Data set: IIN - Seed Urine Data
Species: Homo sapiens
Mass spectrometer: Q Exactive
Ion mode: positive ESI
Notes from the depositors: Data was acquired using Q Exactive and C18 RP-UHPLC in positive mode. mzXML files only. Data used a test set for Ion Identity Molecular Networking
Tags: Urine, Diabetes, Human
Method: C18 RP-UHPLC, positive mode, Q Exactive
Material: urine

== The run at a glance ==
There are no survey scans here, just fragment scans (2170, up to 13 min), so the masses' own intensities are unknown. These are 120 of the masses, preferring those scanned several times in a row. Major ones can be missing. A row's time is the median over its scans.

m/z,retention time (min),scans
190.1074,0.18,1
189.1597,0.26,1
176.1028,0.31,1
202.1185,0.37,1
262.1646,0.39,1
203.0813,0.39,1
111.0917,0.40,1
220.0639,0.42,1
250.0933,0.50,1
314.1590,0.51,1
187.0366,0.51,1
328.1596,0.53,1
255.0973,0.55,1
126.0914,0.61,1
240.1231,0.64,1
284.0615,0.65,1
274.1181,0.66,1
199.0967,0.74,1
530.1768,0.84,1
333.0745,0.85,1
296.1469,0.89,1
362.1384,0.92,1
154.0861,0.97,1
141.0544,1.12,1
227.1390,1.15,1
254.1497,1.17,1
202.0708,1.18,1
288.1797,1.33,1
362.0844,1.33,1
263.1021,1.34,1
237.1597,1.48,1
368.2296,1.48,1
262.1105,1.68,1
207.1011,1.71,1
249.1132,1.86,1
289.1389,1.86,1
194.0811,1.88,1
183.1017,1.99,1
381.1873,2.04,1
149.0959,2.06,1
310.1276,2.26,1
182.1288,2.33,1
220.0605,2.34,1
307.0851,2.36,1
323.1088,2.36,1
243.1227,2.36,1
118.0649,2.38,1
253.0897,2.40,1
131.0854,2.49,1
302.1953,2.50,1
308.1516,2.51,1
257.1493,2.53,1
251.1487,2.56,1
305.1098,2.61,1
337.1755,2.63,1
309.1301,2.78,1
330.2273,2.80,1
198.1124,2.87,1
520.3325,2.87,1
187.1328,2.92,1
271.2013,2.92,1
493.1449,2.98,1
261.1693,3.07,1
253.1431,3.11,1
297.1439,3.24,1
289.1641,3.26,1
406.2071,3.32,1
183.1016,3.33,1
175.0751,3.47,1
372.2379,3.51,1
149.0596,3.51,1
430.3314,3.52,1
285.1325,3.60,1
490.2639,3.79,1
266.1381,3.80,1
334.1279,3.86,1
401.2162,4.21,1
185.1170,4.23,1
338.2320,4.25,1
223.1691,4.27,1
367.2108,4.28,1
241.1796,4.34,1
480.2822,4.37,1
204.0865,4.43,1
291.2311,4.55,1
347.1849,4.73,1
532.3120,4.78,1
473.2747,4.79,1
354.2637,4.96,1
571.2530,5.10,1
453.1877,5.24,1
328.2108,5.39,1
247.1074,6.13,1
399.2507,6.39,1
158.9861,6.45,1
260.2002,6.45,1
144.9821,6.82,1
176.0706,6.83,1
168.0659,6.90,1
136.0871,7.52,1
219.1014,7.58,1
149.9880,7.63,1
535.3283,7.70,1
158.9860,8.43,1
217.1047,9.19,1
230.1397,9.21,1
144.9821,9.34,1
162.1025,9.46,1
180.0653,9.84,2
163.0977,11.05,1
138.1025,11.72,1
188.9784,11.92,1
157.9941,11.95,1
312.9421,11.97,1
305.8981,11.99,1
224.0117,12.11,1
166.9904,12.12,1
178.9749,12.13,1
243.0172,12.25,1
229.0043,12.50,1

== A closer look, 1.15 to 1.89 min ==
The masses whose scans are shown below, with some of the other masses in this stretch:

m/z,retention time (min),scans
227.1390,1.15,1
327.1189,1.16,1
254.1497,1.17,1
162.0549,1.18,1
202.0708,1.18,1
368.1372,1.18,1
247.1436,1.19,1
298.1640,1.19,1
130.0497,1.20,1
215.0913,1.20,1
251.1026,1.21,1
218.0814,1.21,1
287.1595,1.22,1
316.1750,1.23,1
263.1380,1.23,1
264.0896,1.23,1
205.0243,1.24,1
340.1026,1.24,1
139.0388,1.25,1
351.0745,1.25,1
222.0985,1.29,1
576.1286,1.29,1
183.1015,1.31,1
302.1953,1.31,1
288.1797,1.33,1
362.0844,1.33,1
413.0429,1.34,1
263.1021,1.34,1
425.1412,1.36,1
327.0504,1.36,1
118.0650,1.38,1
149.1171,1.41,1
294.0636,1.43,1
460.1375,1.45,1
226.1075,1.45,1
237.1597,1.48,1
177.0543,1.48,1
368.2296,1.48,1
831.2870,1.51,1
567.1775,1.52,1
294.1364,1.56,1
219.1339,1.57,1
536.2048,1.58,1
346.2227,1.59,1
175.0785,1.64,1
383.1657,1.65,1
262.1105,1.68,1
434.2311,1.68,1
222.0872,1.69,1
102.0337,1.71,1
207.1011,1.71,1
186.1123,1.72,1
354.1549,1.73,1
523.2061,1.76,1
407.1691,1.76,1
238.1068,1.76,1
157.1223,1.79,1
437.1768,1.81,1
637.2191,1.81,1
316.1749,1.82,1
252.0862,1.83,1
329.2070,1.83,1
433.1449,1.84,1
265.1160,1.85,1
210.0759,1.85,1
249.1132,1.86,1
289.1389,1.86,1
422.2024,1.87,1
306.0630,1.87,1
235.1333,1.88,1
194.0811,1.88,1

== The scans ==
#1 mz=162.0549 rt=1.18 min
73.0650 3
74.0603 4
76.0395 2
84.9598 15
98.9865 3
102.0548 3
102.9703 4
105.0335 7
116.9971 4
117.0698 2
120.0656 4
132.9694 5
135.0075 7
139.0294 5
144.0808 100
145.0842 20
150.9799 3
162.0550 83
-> Composition C9H8NO2+; not identified further. A better scan would help confirm this. Much of the strong signal is not assigned to this ion.

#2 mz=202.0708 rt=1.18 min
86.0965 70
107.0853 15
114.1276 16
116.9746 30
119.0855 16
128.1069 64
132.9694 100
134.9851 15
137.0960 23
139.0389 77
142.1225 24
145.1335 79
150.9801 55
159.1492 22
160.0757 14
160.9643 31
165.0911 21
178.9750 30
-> Composition C8H12NO5+; not identified further. This ion alone may not settle the call. Much of the strong signal is not assigned to this ion.

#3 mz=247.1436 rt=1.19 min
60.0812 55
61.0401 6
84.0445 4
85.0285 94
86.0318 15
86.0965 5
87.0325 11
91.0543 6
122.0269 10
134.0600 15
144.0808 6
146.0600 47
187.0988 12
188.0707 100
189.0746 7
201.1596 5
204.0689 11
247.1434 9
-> [M]+ of C14H19N2O2, probably Hypaphorine, C[N+](C)(C)C(Cc1c[nH]c2ccccc12)C(=O)O. Estimated probability 0.85.
Ranked candidates for C14H19N2O2 [M]+:
  Hypaphorine, C[N+](C)(C)C(Cc1c[nH]c2ccccc12)C(=O)O (85%)
  not listed (15%)
Peak formulas, by exact mass:
  247.1434 precursor
  188.0707 C11H10NO2+ (C3H9N lost)
  187.0988 C12H13NO+•
  146.0600 C9H8NO+
  144.0808 C10H10N+
  134.0600 C8H8NO+
  91.0543 C7H7+
  86.0965 C5H12N+
  85.0285 C4H5O2+
  84.0445 C4H6NO+
  60.0812 C3H10N+ protonated trimethylamine

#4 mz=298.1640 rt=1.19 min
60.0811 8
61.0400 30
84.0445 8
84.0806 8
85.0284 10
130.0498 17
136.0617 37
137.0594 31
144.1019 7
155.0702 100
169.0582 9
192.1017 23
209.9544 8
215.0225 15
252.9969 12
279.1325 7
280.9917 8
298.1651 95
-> By mass alone: 130.0498 C5H8NO3+, 85.0284 C4H5O2+, 84.0806 C5H10N+, 84.0445 C4H6NO+, 60.0811 C3H10N+.

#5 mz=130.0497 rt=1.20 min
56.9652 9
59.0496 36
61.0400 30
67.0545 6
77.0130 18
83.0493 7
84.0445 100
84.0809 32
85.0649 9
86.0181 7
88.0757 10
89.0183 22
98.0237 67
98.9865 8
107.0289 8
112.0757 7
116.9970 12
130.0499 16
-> Ion C5H8NO3+, likely [M+H]+ of C5H7NO3; structure open. Estimated probability 0.83.
Peak formulas, by exact mass:
  130.0499 precursor
  98.0237 C4H4NO2+ (CH4O lost)
  84.0445 C4H6NO+ (CH2O2 lost)
  59.0496 C3H7O+ (C2HNO2 lost)

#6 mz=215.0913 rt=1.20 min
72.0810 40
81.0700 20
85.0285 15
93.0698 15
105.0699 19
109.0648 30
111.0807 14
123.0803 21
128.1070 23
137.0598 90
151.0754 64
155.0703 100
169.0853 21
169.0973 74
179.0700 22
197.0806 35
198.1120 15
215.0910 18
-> Ion C10H15O5+, likely [M+H]+ of C10H14O5; structure open. Estimated probability 0.79.
Peak formulas, by exact mass:
  215.0910 precursor
  197.0806 C10H13O4+ (H2O lost)
  179.0700 C10H11O3+ (2 H2O lost)
  169.0853 C9H13O3+ (CH2O2 lost)
  155.0703 C8H11O3+ (C2H4O2 lost)
  151.0754 C9H11O2+ (CH2O2 + H2O lost)
  137.0598 C8H9O2+ (C2H6O3 lost)
  123.0803 C8H11O+ (C2H4O4 lost)
  111.0807 C7H11O+
  109.0648 C7H9O+
  105.0699 C8H9+
  93.0698 C7H9+
  85.0285 C4H5O2+
  81.0700 C6H9+

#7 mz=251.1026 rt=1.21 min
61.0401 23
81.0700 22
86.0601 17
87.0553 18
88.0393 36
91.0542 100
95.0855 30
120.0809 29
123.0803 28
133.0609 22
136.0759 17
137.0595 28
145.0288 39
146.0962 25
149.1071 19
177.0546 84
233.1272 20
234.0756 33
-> [M+H]+ of C12H14N2O4; a weak lead is 4-amino-4-oxo-2-[(2-phenylacetyl)amino]butanoic acid, NC(=O)CC(NC(=O)Cc1ccccc1)C(=O)O or something close to it. Estimated probability 0.51. Likely class: Carboxylic acids and derivatives.
Ranked candidates for C12H14N2O4 [M+H]+:
  4-amino-4-oxo-2-[(2-phenylacetyl)amino]butanoic acid, NC(=O)CC(NC(=O)Cc1ccccc1)C(=O)O (41%)
  2-amino-4-oxo-4-[(2-phenylacetyl)amino]butanoic acid, NC(CC(=O)NC(=O)Cc1ccccc1)C(=O)O (7%)
  not listed (52%)
Peak formulas, by exact mass:
  234.0756 C12H12NO4+ (NH3 lost)
  177.0546 C10H9O3+ (C2H6N2O lost)
  149.1071 C9H13N2+
  146.0962 C10H12N+
  145.0288 C9H5O2+
  137.0595 C8H9O2+
  136.0759 C8H10NO+
  133.0609 C4H9N2O3+
  123.0803 C8H11O+
  120.0809 C8H10N+
  95.0855 C7H11+
  91.0542 C7H7+
  88.0393 C3H6NO2+
  87.0553 C3H7N2O+
  86.0601 C4H8NO+
  81.0700 C6H9+

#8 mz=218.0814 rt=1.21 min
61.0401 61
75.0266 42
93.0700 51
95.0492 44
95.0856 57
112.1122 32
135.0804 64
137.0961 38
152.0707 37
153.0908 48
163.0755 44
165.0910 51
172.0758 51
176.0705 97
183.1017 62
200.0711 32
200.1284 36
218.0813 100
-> Composition C12H12NO3+; not identified further. A better scan would help confirm this.

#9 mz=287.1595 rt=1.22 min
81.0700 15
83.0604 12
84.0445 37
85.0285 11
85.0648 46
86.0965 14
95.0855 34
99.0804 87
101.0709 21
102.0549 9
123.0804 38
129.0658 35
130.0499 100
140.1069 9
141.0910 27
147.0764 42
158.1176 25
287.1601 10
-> Ion C13H23N2O5+, likely [M+H]+ of C13H22N2O5; structure open. Estimated probability 0.81. Likely class: Carboxylic acids and derivatives.
Peak formulas, by exact mass:
  287.1601 precursor
  158.1176 C8H16NO2+
  147.0764 C5H11N2O3+
  141.0910 C8H13O2+
  140.1069 C8H14NO+
  130.0499 C5H8NO3+
  129.0658 C5H9N2O2+
  123.0804 C8H11O+
  102.0549 C4H8NO2+
  101.0709 C4H9N2O+
  99.0804 C6H11O+
  95.0855 C7H11+
  86.0965 C5H12N+
  85.0648 C5H9O+
  85.0285 C4H5O2+
  84.0445 C4H6NO+
  83.0604 C4H7N2+
  81.0700 C6H9+

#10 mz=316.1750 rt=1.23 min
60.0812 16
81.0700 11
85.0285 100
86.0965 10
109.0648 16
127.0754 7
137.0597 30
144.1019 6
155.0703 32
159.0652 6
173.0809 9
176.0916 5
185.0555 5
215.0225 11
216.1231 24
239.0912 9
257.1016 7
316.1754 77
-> Level 3: CAR 8:2;O2 | C15H25NO6 | [M+H]+.
Peak formulas, by exact mass:
  316.1754 precursor
  257.1016 C12H17O6+ (C3H9N lost)
  239.0912 C12H15O5+
  216.1231 C10H18NO4+
  176.0916 C7H14NO4+
  173.0809 C8H13O4+
  159.0652 C7H11O4+
  155.0703 C8H11O3+
  144.1019 C7H14NO2+
  137.0597 C8H9O2+
  127.0754 C7H11O2+
  109.0648 C7H9O+
  86.0965 C5H12N+
  85.0285 C4H5O2+
  81.0700 C6H9+
  60.0812 C3H10N+

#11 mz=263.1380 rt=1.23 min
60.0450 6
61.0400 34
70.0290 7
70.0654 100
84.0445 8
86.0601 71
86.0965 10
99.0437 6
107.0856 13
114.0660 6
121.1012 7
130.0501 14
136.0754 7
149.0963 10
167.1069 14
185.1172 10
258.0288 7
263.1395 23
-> Best ion formula, uncertain: C14H19N2O3+. A better scan would help confirm this. Estimated probability 0.73.
Peak formulas, by exact mass:
  263.1395 precursor
  185.1172 C10H17O3+ (C4H2N2 lost)
  167.1069 C10H15O2+ (C4H4N2O lost)
  149.0963 C10H13O+
  136.0754 C8H10NO+
  130.0501 C5H8NO3+
  121.1012 C9H13+
  107.0856 C8H11+
  99.0437 C5H7O2+
  86.0965 C5H12N+
  86.0601 C4H8NO+
  84.0445 C4H6NO+
  70.0654 C4H8N+
  70.0290 C3H4NO+
  60.0450 C2H6NO+

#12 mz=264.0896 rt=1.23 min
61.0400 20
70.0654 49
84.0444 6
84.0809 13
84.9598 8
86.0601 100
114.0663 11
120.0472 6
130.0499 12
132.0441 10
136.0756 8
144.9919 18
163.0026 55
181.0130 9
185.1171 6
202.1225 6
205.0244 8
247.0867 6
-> By mass alone: 130.0499 C5H8NO3+, 86.0601 C4H8NO+, 84.0809 C5H10N+, 84.0444 C4H6NO+, 70.0654 C4H8N+.

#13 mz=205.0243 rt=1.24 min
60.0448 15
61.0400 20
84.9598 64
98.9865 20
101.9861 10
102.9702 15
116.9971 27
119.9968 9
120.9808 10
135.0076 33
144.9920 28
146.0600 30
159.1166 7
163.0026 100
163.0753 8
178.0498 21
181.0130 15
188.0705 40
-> Probably not a sample metabolite as such: calcium adduct ion, CaC3H9N4O4+. Estimated probability 0.65.

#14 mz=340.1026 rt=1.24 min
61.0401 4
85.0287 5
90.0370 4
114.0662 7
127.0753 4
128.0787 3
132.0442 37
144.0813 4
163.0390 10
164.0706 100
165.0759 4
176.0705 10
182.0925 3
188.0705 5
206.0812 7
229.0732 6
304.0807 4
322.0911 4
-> Ion C15H18NO8+, likely [M+H]+ of C15H17NO8; structure open. Estimated probability 0.99.
Peak formulas, by exact mass:
  322.0911 C15H16NO7+ (H2O lost)
  304.0807 C15H14NO6+ (2 H2O lost)
  206.0812 C11H12NO3+
  188.0705 C11H10NO2+
  176.0705 C10H10NO2+
  164.0706 C9H10NO2+
  163.0390 C9H7O3+
  132.0442 C8H6NO+
  127.0753 C7H11O2+
  85.0287 C4H5O2+

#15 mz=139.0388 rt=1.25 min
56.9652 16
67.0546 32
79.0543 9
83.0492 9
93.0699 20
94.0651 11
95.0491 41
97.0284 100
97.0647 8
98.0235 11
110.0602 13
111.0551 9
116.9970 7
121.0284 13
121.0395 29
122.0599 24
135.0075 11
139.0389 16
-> Ion C7H7O3+, likely [M+H]+ of C7H6O3; structure open. Estimated probability 0.75.
Ranked candidates for C7H6O3 [M+H]+:
  4-Hydroxybenzoic acid, O=C(O)c1ccc(O)cc1 (7%)
  Salicylic acid, O=C(O)c1ccccc1O (5%)
  5-(2-oxopropylidene)furan-2-one, CC(=O)C=C1C=CC(=O)O1 (4%)
  not listed (84%)
Peak formulas, by exact mass:
  139.0389 precursor
  121.0284 C7H5O2+ (H2O lost)
  97.0284 C5H5O2+ (C2H2O lost)
  95.0491 C6H7O+ (CO2 lost)
  83.0492 C5H7O+ (C2O2 lost)
  67.0546 C5H7+ (C2O3 lost)

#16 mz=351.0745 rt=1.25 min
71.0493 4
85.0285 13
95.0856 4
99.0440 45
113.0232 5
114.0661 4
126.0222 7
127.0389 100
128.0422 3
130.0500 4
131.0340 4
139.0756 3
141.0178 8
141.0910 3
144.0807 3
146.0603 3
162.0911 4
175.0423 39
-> Precursor loses C6H8O6 to 175.0423. By mass alone: 113.0232 C5H5O3+, 85.0285 C4H5O2+.

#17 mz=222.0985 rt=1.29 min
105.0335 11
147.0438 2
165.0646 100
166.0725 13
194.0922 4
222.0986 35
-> Composition C9H12N5O2+; not identified further. Estimated probability 0.93. Likely class: Pteridines and derivatives.
Peak formulas, by exact mass:
  222.0986 precursor
  166.0725 C6H8N5O+ (C3H4O lost)
  165.0646 C6H7N5O+•

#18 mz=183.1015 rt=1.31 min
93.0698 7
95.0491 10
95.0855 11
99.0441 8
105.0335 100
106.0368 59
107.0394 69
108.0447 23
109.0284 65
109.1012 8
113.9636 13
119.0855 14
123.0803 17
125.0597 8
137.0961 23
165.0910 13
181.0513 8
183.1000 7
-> Ion C10H15O3+, likely [M+H]+ of C10H14O3; structure open. Estimated probability 0.92.
Peak formulas, by exact mass:
  183.1000 precursor
  165.0910 C10H13O2+ (H2O lost)
  137.0961 C9H13O+ (CH2O2 lost)
  125.0597 C7H9O2+ (C3H6O lost)
  123.0803 C8H11O+ (C2H4O2 lost)
  119.0855 C9H11+ (CH2O2 + H2O lost)
  109.1012 C8H13+ (C2H2O3 lost)
  109.0284 C6H5O2+ (C4H10O lost)
  105.0335 C7H5O+
  99.0441 C5H7O2+ (C5H8O lost)
  95.0855 C7H11+ (C3H4O3 lost)
  95.0491 C6H7O+ (C4H8O2 lost)
  93.0698 C7H9+ (C3H6O3 lost)

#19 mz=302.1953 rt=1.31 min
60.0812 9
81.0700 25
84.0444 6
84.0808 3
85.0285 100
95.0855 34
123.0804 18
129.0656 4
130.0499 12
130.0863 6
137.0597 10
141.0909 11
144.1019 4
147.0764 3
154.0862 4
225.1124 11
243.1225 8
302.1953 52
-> [M+H]+ of CAR 8:1;O, C15H27NO5 (rule-based lipid annotation).
Peak formulas, by exact mass:
  302.1953 precursor
  243.1225 C12H19O5+ (C3H9N lost)
  225.1124 C12H17O4+
  141.0909 C8H13O2+
  137.0597 C8H9O2+
  130.0863 C6H12NO2+
  130.0499 C5H8NO3+
  123.0804 C8H11O+
  95.0855 C7H11+
  85.0285 C4H5O2+
  84.0444 C4H6NO+
  81.0700 C6H9+
  60.0812 C3H10N+

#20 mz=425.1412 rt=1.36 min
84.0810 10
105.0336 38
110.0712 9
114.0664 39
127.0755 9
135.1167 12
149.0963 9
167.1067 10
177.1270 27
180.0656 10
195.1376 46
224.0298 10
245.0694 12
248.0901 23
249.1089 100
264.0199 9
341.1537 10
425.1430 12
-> Precursor loses C6H8O6 to 249.1089. By mass alone: 149.0963 C10H13O+, 135.1167 C10H15+, 127.0755 C7H11O2+, 110.0712 C5H8N3+, 84.0810 C5H10N+. Tentative formulas, best first: C16H21N6O8+, score 0.24.

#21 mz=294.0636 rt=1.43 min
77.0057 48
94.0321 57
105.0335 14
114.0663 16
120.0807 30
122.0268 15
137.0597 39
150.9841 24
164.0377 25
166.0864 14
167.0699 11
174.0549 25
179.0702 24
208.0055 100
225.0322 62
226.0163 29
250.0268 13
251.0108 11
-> By mass alone: 120.0807 C8H10N+.

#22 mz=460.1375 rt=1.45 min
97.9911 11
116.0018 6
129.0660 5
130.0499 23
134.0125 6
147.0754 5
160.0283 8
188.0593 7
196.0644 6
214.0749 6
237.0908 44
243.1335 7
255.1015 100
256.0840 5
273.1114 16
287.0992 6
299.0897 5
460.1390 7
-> By mass alone: 130.0499 C5H8NO3+, 129.0660 C5H9N2O2+.

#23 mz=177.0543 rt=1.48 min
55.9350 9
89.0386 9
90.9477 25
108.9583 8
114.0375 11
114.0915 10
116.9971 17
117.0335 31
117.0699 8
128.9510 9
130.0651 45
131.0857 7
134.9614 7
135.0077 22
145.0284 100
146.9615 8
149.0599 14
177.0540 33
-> Ion C10H9O3+, likely [M+H]+ of C10H8O3; structure open. Estimated probability 0.84.
Peak formulas, by exact mass:
  177.0540 precursor
  149.0599 C9H9O2+ (CO lost)
  145.0284 C9H5O2+ (CH4O lost)
  117.0335 C8H5O+ (C2H4O2 lost)
  89.0386 C7H5+ (C3H4O3 lost)

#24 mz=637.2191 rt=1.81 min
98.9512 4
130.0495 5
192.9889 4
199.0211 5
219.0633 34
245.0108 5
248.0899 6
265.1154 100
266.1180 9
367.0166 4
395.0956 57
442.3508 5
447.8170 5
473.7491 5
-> Tentative formulas, best first: C31H38N2NaO9S+, score 0.14.

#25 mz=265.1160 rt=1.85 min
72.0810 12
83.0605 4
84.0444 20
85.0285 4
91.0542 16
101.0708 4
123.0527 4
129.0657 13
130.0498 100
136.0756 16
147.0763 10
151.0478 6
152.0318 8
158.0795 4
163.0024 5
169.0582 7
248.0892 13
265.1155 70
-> Precursor loses NH3 to 248.0892. By mass alone: 147.0763 C5H11N2O3+, 130.0498 C5H8NO3+, 129.0657 C5H9N2O2+, 91.0542 C7H7+, 84.0444 C4H6NO+, 72.0810 C4H10N+. Tentative formulas, best first: C11H18N2NaO4+, score 0.41.

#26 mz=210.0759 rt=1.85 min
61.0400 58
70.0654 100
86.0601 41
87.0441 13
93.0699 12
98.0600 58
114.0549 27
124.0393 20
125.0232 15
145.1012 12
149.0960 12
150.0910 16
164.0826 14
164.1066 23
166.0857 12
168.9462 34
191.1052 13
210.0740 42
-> Best ion formula, uncertain: C10H12NO4+. Estimated probability 0.65.
Peak formulas, by exact mass:
  210.0740 precursor
  166.0857 C9H12NO2+ (CO2 lost)
  125.0232 C6H5O3+ (C4H7NO lost)
  124.0393 C6H6NO2+ (C4H6O2 lost)
  114.0549 C5H8NO2+ (C5H4O2 lost)
  98.0600 C5H8NO+
  93.0699 C7H9+
  87.0441 C4H7O2+
  86.0601 C4H8NO+
  70.0654 C4H8N+

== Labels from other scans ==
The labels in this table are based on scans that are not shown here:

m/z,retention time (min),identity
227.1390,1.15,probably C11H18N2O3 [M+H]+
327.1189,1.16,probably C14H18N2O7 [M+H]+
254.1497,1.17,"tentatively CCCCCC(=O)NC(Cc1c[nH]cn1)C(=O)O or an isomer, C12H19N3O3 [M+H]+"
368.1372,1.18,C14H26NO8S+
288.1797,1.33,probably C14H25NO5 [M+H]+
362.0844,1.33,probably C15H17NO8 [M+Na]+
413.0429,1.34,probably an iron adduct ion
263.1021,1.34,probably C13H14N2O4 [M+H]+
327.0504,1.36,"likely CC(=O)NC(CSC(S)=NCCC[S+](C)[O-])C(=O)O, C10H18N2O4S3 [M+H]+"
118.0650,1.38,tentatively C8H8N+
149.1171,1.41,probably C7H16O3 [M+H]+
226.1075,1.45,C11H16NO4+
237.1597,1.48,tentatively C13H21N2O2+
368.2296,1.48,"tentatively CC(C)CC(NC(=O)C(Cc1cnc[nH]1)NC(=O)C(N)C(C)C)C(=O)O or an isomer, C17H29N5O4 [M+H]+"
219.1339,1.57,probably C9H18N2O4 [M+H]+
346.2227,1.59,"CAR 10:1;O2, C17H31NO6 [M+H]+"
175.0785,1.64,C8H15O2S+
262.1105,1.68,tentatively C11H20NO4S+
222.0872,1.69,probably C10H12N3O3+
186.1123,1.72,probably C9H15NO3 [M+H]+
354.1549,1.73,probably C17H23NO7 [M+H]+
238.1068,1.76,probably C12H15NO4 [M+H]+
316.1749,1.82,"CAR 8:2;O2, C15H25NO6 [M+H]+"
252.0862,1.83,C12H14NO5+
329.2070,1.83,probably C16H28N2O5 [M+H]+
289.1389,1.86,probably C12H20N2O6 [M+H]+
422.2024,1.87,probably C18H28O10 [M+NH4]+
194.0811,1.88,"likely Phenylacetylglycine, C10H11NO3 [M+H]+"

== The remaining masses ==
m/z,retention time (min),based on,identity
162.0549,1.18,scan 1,probably C9H8NO2+ (the spectrum may be mixed)
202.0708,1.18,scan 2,probably C8H12NO5+ (the spectrum may be mixed)
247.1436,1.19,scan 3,"likely Hypaphorine, C14H19N2O2 [M]+"
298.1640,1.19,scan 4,unknown
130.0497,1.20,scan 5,probably C5H7NO3 [M+H]+
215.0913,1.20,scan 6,probably C10H14O5 [M+H]+
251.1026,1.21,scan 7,"tentatively 4-amino-4-oxo-2-[(2-phenylacetyl)amino]butanoic acid or an isomer, C12H14N2O4 [M+H]+"
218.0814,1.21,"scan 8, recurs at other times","probably C12H12NO3+ (perhaps background, or a peak's tail)"
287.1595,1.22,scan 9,probably C13H22N2O5 [M+H]+
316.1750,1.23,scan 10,"CAR 8:2;O2, C15H25NO6 [M+H]+"
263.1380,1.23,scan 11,tentatively C14H19N2O3+
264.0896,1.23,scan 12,unknown
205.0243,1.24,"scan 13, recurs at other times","probably a calcium adduct ion (perhaps background, or a peak's tail)"
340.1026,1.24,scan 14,probably C15H17NO8 [M+H]+
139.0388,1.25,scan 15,probably C7H6O3 [M+H]+
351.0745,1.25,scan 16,unknown
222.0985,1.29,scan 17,C9H12N5O2+
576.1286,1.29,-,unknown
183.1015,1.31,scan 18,probably C10H14O3 [M+H]+
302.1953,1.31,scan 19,"CAR 8:1;O, C15H27NO5 [M+H]+"
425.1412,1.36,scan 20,unknown
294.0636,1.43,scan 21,unknown
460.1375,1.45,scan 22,unknown
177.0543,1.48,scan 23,probably C10H8O3 [M+H]+
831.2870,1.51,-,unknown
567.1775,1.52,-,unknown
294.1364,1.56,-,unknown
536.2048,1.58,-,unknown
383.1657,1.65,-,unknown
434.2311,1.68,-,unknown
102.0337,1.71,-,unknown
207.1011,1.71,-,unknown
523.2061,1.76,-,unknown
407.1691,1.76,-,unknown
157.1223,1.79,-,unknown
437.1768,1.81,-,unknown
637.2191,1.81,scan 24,unknown
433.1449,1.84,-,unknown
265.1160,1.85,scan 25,unknown
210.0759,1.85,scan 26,tentatively C10H12NO4+
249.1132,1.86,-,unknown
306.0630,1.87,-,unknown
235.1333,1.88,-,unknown